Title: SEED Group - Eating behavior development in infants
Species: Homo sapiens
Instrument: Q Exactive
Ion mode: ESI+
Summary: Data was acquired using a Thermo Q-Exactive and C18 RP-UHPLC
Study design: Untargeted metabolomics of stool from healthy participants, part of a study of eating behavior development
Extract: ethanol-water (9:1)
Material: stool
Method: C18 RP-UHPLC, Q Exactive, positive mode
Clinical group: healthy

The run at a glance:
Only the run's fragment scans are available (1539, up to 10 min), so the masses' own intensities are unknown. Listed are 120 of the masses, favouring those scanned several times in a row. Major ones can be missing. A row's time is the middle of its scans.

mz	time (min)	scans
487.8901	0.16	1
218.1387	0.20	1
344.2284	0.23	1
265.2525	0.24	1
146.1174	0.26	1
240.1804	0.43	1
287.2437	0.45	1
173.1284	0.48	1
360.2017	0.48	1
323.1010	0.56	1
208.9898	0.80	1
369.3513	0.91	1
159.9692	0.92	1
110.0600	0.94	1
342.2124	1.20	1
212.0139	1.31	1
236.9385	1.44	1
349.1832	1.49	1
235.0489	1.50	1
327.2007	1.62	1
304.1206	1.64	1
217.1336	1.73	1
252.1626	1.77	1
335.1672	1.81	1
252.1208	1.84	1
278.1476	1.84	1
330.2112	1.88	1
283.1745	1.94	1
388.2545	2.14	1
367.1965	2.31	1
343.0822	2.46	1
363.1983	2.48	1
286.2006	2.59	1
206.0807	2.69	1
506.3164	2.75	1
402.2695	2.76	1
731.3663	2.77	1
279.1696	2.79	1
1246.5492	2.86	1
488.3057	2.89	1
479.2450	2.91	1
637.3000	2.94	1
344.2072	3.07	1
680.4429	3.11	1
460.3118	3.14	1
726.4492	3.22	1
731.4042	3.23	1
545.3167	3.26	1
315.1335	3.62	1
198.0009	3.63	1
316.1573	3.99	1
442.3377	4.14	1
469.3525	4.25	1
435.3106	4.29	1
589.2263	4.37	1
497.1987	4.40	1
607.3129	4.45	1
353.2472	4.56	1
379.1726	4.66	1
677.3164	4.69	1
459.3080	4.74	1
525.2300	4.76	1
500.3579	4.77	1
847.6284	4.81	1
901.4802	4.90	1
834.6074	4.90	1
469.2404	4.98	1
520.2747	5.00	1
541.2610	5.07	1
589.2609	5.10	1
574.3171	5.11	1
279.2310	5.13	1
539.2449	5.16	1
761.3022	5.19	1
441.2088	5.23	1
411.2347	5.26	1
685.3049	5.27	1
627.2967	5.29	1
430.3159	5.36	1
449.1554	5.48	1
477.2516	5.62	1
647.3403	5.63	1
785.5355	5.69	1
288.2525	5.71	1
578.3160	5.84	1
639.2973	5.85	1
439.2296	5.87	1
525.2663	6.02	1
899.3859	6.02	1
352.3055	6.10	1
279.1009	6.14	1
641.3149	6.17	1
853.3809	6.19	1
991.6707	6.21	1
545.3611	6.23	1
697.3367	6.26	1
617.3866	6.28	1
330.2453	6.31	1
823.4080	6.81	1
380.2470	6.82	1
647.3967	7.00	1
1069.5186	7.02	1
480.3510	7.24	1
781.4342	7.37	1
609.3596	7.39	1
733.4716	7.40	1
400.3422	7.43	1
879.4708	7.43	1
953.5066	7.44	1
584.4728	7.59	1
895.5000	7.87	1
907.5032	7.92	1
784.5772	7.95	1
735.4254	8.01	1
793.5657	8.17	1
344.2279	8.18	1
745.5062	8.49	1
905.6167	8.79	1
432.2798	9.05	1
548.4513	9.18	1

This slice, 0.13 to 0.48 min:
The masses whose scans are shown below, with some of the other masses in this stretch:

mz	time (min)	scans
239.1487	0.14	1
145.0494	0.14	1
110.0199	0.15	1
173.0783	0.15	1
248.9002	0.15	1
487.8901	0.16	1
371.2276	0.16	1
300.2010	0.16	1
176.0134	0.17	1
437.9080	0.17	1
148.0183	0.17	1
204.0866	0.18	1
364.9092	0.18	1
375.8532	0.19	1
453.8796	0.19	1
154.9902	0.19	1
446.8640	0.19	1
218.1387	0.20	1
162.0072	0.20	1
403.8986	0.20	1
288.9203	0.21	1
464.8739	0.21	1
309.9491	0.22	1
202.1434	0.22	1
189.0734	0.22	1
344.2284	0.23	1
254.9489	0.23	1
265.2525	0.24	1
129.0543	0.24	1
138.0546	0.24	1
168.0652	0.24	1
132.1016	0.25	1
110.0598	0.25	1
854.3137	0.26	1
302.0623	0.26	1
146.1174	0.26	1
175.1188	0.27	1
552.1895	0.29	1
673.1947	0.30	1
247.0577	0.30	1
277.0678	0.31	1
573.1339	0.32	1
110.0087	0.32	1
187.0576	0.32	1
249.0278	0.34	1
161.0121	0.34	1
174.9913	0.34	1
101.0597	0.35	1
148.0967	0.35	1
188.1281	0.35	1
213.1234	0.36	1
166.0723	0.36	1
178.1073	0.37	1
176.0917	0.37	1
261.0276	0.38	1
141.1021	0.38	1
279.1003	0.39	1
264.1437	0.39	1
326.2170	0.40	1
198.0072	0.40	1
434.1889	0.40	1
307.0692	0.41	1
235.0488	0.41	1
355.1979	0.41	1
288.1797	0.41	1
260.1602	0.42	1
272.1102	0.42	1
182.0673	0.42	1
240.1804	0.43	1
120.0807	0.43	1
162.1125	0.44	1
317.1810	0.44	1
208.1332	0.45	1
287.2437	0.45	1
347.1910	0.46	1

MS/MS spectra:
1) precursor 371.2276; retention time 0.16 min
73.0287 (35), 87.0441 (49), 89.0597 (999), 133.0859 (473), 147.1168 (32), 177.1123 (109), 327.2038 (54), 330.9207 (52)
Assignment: [M+H]+ of C16H34O9, probably Octaethylene glycol, OCCOCCOCCOCCOCCOCCOCCOCCO. Likely class: Organooxygen compounds.
Peak assignments: 87.0441 C4H7O2+; 89.0597 C4H9O2+; 177.1123 C8H17O4+
Ranked candidates for C16H34O9 [M+H]+: Octaethylene glycol, OCCOCCOCCOCCOCCOCCOCCOCCO 0.90; other 0.10

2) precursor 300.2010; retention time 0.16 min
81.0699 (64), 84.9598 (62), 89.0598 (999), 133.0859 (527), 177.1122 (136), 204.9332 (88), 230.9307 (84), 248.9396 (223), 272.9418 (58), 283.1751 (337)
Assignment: [M+NH4]+ of C12H26O7, probably Hexaethylene glycol, OCCOCCOCCOCCOCCOCCO. Likely class: Organooxygen compounds.
Peak assignments: 81.0699 C6H9+; 89.0598 C4H9O2+; 283.1751 C12H27O7+ (loss of NH3)
Ranked candidates for C12H26O7 [M+NH4]+: Hexaethylene glycol, OCCOCCOCCOCCOCCOCCO 0.89; other 0.11

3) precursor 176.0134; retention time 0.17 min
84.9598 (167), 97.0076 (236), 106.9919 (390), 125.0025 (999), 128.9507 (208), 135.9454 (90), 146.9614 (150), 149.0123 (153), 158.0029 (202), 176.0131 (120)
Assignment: Probably not a sample metabolite as such: calcium adduct ion, CaC6H6N3O+. This scan alone may not settle the call.

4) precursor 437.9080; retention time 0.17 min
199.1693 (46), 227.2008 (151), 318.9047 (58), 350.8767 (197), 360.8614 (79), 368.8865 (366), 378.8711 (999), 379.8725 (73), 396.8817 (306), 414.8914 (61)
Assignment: Reads as inorganic or metal-containing ion.

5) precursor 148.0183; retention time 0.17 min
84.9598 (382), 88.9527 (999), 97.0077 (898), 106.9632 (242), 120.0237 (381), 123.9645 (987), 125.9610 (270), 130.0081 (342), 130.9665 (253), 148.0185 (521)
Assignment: Mass differences fit H2O to 130.0081, CO to 120.0237.

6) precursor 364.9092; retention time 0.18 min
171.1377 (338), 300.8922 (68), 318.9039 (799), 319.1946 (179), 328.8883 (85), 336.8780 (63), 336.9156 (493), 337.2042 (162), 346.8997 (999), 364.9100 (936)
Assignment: Reads as inorganic or metal-containing ion.

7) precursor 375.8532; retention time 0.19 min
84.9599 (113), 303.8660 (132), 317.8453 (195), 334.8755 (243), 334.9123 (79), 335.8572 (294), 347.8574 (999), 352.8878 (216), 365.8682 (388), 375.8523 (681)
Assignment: Reads as inorganic or metal-containing ion.

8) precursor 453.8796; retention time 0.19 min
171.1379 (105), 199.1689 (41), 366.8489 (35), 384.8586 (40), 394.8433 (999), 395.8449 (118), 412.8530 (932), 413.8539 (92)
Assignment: Reads as inorganic or metal-containing ion.

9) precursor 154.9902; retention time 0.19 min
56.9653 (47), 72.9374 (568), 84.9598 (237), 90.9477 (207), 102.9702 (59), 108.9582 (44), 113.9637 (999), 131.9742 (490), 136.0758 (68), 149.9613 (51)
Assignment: Reads as inorganic or metal-containing ion.

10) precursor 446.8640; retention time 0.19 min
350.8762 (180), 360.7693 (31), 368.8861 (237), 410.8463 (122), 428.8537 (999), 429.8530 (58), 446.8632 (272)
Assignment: Reads as inorganic or metal-containing ion.

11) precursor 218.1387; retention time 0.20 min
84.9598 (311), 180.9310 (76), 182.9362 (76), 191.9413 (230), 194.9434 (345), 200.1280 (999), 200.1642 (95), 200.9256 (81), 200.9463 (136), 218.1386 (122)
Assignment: Tentative composition C10H20NO4+.

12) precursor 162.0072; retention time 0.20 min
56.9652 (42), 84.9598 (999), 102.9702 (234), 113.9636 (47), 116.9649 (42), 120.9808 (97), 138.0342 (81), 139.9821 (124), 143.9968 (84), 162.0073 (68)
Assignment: Reads as metal adduct ion.

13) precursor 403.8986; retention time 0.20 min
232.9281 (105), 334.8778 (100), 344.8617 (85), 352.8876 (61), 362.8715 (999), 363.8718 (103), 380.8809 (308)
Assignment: Reads as inorganic or metal-containing ion.

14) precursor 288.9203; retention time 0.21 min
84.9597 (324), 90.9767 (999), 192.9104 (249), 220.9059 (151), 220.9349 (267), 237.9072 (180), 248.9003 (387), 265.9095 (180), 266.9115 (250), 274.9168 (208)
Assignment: Reads as inorganic or metal-containing ion.

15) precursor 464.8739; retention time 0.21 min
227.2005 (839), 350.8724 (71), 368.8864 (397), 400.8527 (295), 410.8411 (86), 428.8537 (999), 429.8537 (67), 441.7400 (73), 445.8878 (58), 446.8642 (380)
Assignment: Reads as inorganic or metal-containing ion.

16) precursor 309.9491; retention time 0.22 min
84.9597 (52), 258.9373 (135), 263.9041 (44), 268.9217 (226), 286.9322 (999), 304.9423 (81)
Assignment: Reads as inorganic or metal-containing ion.

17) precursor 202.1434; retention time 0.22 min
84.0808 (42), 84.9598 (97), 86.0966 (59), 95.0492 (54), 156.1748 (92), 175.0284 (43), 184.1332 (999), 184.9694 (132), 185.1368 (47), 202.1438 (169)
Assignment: Tentative composition C10H20NO3+.
Peak assignments: 84.0808 C5H10N+; 86.0966 C5H12N+; 95.0492 C6H7O+; 184.1332 C10H18NO2+ (loss of H2O); 202.1438 C10H20NO3+ (precursor)

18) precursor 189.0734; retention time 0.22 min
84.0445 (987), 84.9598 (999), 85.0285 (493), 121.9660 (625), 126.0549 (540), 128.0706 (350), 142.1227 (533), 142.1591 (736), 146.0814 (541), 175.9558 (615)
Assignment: Small ions: 84.0445 C4H6NO+. Commonly read as 84.0445 (glutamate or glutamine fragment), though other structures fit.

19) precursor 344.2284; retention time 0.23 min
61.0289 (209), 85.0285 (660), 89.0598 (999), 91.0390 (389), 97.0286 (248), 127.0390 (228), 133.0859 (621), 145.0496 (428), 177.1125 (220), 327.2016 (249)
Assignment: Best structure, with high confidence: heptaethylene glycol, OCCOCCOCCOCCOCCOCCOCCO (C14H30O8, [M+NH4]+). This scan alone may not settle the call.
Peak assignments: 61.0289 C2H5O2+; 85.0285 C4H5O2+; 89.0598 C4H9O2+; 91.0390 C3H7O3+; 97.0286 C5H5O2+; 127.0390 C6H7O3+; 145.0496 C6H9O4+; 177.1125 C8H17O4+; 327.2016 C14H31O8+ (loss of NH3)
Ranked candidates for C14H30O8 [M+NH4]+: heptaethylene glycol, OCCOCCOCCOCCOCCOCCOCCO 0.92; other 0.08

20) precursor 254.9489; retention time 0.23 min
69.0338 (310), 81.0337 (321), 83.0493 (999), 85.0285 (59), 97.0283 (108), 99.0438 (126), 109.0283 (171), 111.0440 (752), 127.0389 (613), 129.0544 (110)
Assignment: Reads as inorganic or metal-containing ion. This scan alone may not settle the call.

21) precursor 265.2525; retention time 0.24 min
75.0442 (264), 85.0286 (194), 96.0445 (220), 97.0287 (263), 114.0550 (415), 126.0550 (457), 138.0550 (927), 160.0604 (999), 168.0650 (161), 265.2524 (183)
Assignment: Tentative composition C18H33O+. Much of the strong signal is not assigned to this ion.

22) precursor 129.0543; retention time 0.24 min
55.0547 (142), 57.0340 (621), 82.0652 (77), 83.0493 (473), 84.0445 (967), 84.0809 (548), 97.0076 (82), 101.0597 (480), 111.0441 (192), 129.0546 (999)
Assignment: Mass differences fit H2O to 111.0441, CO to 101.0597, CH2O2 to 83.0493, C2H2O3 to 55.0547. Small ions: 111.0441 C6H7O2+, 101.0597 C5H9O2+, 84.0445 C4H6NO+, 83.0493 C5H7O+, 57.0340 C3H5O+, 55.0547 C4H7+. Commonly read as 84.0445 (glutamate or glutamine fragment), though other structures fit.

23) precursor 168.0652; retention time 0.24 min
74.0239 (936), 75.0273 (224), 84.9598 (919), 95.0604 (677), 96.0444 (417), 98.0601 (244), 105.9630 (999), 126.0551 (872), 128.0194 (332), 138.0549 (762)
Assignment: Composition C8H10NO3+; not identified further.

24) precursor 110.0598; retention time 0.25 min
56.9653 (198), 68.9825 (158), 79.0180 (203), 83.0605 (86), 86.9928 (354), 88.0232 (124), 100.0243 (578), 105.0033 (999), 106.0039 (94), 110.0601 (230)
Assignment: Composition C6H8NO+; not identified further. This scan alone may not settle the call. Much of the strong signal is not assigned to this ion.

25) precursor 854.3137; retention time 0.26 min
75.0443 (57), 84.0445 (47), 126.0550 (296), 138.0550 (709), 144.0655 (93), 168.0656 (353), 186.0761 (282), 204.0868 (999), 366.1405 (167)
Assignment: C32H56NO25+; most likely C32H55NO25 as [M+H]+. No structure assigned. Likely class: Organooxygen compounds.
Peak assignments: 75.0443 C3H7O2+; 84.0445 C4H6NO+; 126.0550 C6H8NO2+; 138.0550 C7H8NO2+; 144.0655 C6H10NO3+; 168.0656 C8H10NO3+; 186.0761 C8H12NO4+; 204.0868 C8H14NO5+
Ranked candidates for C32H55NO25 [M+H]+: CC(=O)NC1C(OC2C(O)C(CO)OC(OC3C(CO)OC(O)C(O)C3O)C2O)OC(CO)C(OC2OC(C)C(O)C(O)C2O)C1OC1OC(CO)C(O)C(O)C1O 0.05; Glycan LNFP III, CC(=O)NC1C(OC2C(O)C(CO)OC(OC3C(CO)OC(O)C(O)C3O)C2O)OC(CO)C(OC2OC(CO)C(O)C(O)C2O)C1OC1OC(C)C(O)C(O)C1O 0.05; CC(=O)NC1C(OC2C(CO)OC(OC3C(CO)OC(O)C(O)C3O)C(O)C2O)OC(CO)C(OC2OC(CO)C(O)C(O)C2O)C1OC1OC(C)C(O)C(O)C1O 0.04; Lacto-N-fucopentaose-2, CC(=O)NC1C(OC2C(O)C(CO)OC(OC(C(O)CO)C(O)C(O)C=O)C2O)OC(CO)C(OC2OC(C)C(O)C(O)C2O)C1OC1OC(CO)C(O)C(O)C1O 0.04; other 0.82

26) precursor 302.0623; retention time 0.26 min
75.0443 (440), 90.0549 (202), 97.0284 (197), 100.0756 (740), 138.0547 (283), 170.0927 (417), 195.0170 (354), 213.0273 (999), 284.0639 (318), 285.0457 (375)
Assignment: Candidate ion formulas, none certain: C11H16N3O3S2+, score 0.29. Small ions: 138.0547 C7H8NO2+, 100.0756 C5H10NO+, 97.0284 C5H5O2+, 90.0549 C3H8NO2+, 75.0443 C3H7O2+.

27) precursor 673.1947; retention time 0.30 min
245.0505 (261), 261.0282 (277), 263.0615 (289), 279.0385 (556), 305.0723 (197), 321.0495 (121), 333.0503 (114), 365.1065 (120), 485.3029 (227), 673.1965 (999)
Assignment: No annotation.

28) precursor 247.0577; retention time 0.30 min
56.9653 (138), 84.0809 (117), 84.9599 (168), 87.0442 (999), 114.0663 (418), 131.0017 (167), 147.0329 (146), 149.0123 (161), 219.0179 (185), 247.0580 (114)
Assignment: Small ions: 114.0663 C4H8N3O+, 87.0442 C4H7O2+, 84.0809 C5H10N+.

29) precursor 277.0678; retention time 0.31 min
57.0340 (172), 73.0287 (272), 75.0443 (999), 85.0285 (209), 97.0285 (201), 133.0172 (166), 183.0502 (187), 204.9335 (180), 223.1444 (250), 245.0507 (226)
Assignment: Tentative composition C12H14NaO6+. This ion alone may not settle the call.

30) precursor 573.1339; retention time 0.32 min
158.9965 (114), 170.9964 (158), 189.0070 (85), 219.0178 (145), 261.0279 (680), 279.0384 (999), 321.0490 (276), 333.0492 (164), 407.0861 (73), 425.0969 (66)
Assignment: Candidate ion formulas, none certain: C22H31NaO14P+, score 0.23; C17H35O17P2+, score 0.15.

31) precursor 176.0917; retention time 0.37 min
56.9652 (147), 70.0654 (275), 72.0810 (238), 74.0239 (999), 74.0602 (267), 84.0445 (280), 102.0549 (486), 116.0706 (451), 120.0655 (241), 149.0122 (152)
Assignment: C7H14NO4+; most likely C7H13NO4 as [M+H]+. No structure assigned. Likely class: Carboxylic acids and derivatives.
Peak assignments: 70.0654 C4H8N+; 72.0810 C4H10N+; 74.0239 C2H4NO2+; 74.0602 C3H8NO+; 84.0445 C4H6NO+ (loss of C3H8O3); 102.0549 C4H8NO2+ (loss of C3H6O2); 116.0706 C5H10NO2+ (loss of C2H4O2); 120.0655 C4H10NO3+ (loss of C3H4O)

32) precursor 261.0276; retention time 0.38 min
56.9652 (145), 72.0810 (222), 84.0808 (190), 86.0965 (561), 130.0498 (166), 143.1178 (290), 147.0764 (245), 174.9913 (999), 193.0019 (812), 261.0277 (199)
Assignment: Small ions: 130.0498 C5H8NO3+.

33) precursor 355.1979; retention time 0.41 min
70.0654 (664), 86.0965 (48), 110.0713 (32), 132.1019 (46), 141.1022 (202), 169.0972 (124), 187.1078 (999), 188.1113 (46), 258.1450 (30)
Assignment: C16H27N4O5+; most likely C16H26N4O5 as [M+H]+. No structure assigned. Likely class: Polypeptides.
Peak assignments: 70.0654 C4H8N+; 86.0965 C5H12N+; 132.1019 C6H14NO2+; 141.1022 C7H13N2O+; 169.0972 C8H13N2O2+; 187.1078 C8H15N2O3+
Ranked candidates for C16H26N4O5 [M+H]+: CC(N)C(=O)N1CCCC1C(=O)N1CCCC1C(=O)NC(C)C(=O)O (in silico) 0.21; other 0.79

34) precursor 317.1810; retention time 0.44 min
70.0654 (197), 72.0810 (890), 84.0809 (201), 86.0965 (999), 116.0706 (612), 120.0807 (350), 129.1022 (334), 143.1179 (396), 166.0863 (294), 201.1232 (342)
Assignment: C13H25N4O5+; most likely C13H24N4O5 as [M+H]+. No structure assigned.
Peak assignments: 70.0654 C4H8N+; 72.0810 C4H10N+; 84.0809 C5H10N+; 86.0965 C5H12N+; 116.0706 C5H10NO2+; 120.0807 C8H10N+; 129.1022 C6H13N2O+; 143.1179 C7H15N2O+; 166.0863 C9H12NO2+; 201.1232 C9H17N2O3+

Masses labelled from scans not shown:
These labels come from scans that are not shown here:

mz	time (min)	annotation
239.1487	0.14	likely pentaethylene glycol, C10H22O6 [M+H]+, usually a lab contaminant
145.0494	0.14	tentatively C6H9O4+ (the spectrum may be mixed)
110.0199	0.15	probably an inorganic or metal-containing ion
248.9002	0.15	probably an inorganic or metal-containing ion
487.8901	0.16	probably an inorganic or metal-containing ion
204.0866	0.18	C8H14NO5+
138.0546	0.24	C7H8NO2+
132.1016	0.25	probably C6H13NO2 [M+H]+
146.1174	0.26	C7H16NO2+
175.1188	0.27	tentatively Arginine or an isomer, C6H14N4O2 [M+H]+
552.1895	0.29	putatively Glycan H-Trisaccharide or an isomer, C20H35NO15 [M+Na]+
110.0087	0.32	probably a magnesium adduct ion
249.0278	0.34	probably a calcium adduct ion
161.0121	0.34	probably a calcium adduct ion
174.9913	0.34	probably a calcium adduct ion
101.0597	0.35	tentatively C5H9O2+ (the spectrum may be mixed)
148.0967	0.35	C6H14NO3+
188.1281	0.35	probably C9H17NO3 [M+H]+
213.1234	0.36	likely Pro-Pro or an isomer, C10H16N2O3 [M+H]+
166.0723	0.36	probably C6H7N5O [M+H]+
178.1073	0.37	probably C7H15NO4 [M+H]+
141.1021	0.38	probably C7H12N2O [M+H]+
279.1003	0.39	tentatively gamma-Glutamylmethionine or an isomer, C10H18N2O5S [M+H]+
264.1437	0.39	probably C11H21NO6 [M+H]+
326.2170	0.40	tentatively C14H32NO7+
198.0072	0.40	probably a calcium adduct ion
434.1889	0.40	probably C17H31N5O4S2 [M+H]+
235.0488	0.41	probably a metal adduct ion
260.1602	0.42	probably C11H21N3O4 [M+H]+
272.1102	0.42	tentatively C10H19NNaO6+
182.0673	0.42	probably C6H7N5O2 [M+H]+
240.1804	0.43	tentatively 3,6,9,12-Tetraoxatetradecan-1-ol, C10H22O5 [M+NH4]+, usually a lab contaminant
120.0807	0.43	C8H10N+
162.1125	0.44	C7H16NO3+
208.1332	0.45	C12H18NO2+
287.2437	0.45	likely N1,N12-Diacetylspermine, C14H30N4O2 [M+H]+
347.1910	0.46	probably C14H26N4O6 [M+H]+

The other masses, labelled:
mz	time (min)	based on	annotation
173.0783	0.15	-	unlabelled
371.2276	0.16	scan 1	likely Octaethylene glycol, C16H34O9 [M+H]+, usually a lab contaminant
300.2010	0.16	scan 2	likely Hexaethylene glycol, C12H26O7 [M+NH4]+, usually a lab contaminant
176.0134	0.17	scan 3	probably a calcium adduct ion
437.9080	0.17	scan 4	probably an inorganic or metal-containing ion
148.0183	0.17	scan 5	unlabelled
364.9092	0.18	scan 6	probably an inorganic or metal-containing ion
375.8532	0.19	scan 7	probably an inorganic or metal-containing ion
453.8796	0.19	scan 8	probably an inorganic or metal-containing ion
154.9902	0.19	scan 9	probably an inorganic or metal-containing ion
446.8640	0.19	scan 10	probably an inorganic or metal-containing ion
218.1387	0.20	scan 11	tentatively C10H20NO4+
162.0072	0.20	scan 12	probably a metal adduct ion
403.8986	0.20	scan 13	probably an inorganic or metal-containing ion
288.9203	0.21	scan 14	probably an inorganic or metal-containing ion
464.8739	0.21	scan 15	probably an inorganic or metal-containing ion
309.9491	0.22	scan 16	probably an inorganic or metal-containing ion
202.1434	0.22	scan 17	tentatively C10H20NO3+
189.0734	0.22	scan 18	unlabelled
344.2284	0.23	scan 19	likely heptaethylene glycol, C14H30O8 [M+NH4]+, usually a lab contaminant
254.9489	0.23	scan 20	probably an inorganic or metal-containing ion
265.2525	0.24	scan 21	tentatively C18H33O+ (the spectrum may be mixed)
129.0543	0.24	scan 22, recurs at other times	unlabelled (perhaps background, or a peak's tail)
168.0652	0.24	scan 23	probably C8H10NO3+
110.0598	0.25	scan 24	probably C6H8NO+ (the spectrum may be mixed)
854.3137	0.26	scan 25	probably C32H55NO25 [M+H]+
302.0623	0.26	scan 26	unlabelled
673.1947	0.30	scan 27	unlabelled
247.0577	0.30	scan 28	unlabelled
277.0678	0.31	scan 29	tentatively C12H14NaO6+
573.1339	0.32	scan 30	unlabelled
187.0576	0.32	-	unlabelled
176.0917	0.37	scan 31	probably C7H13NO4 [M+H]+
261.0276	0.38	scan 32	unlabelled
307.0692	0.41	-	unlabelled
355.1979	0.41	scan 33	probably C16H26N4O5 [M+H]+
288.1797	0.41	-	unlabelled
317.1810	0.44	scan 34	probably C13H24N4O5 [M+H]+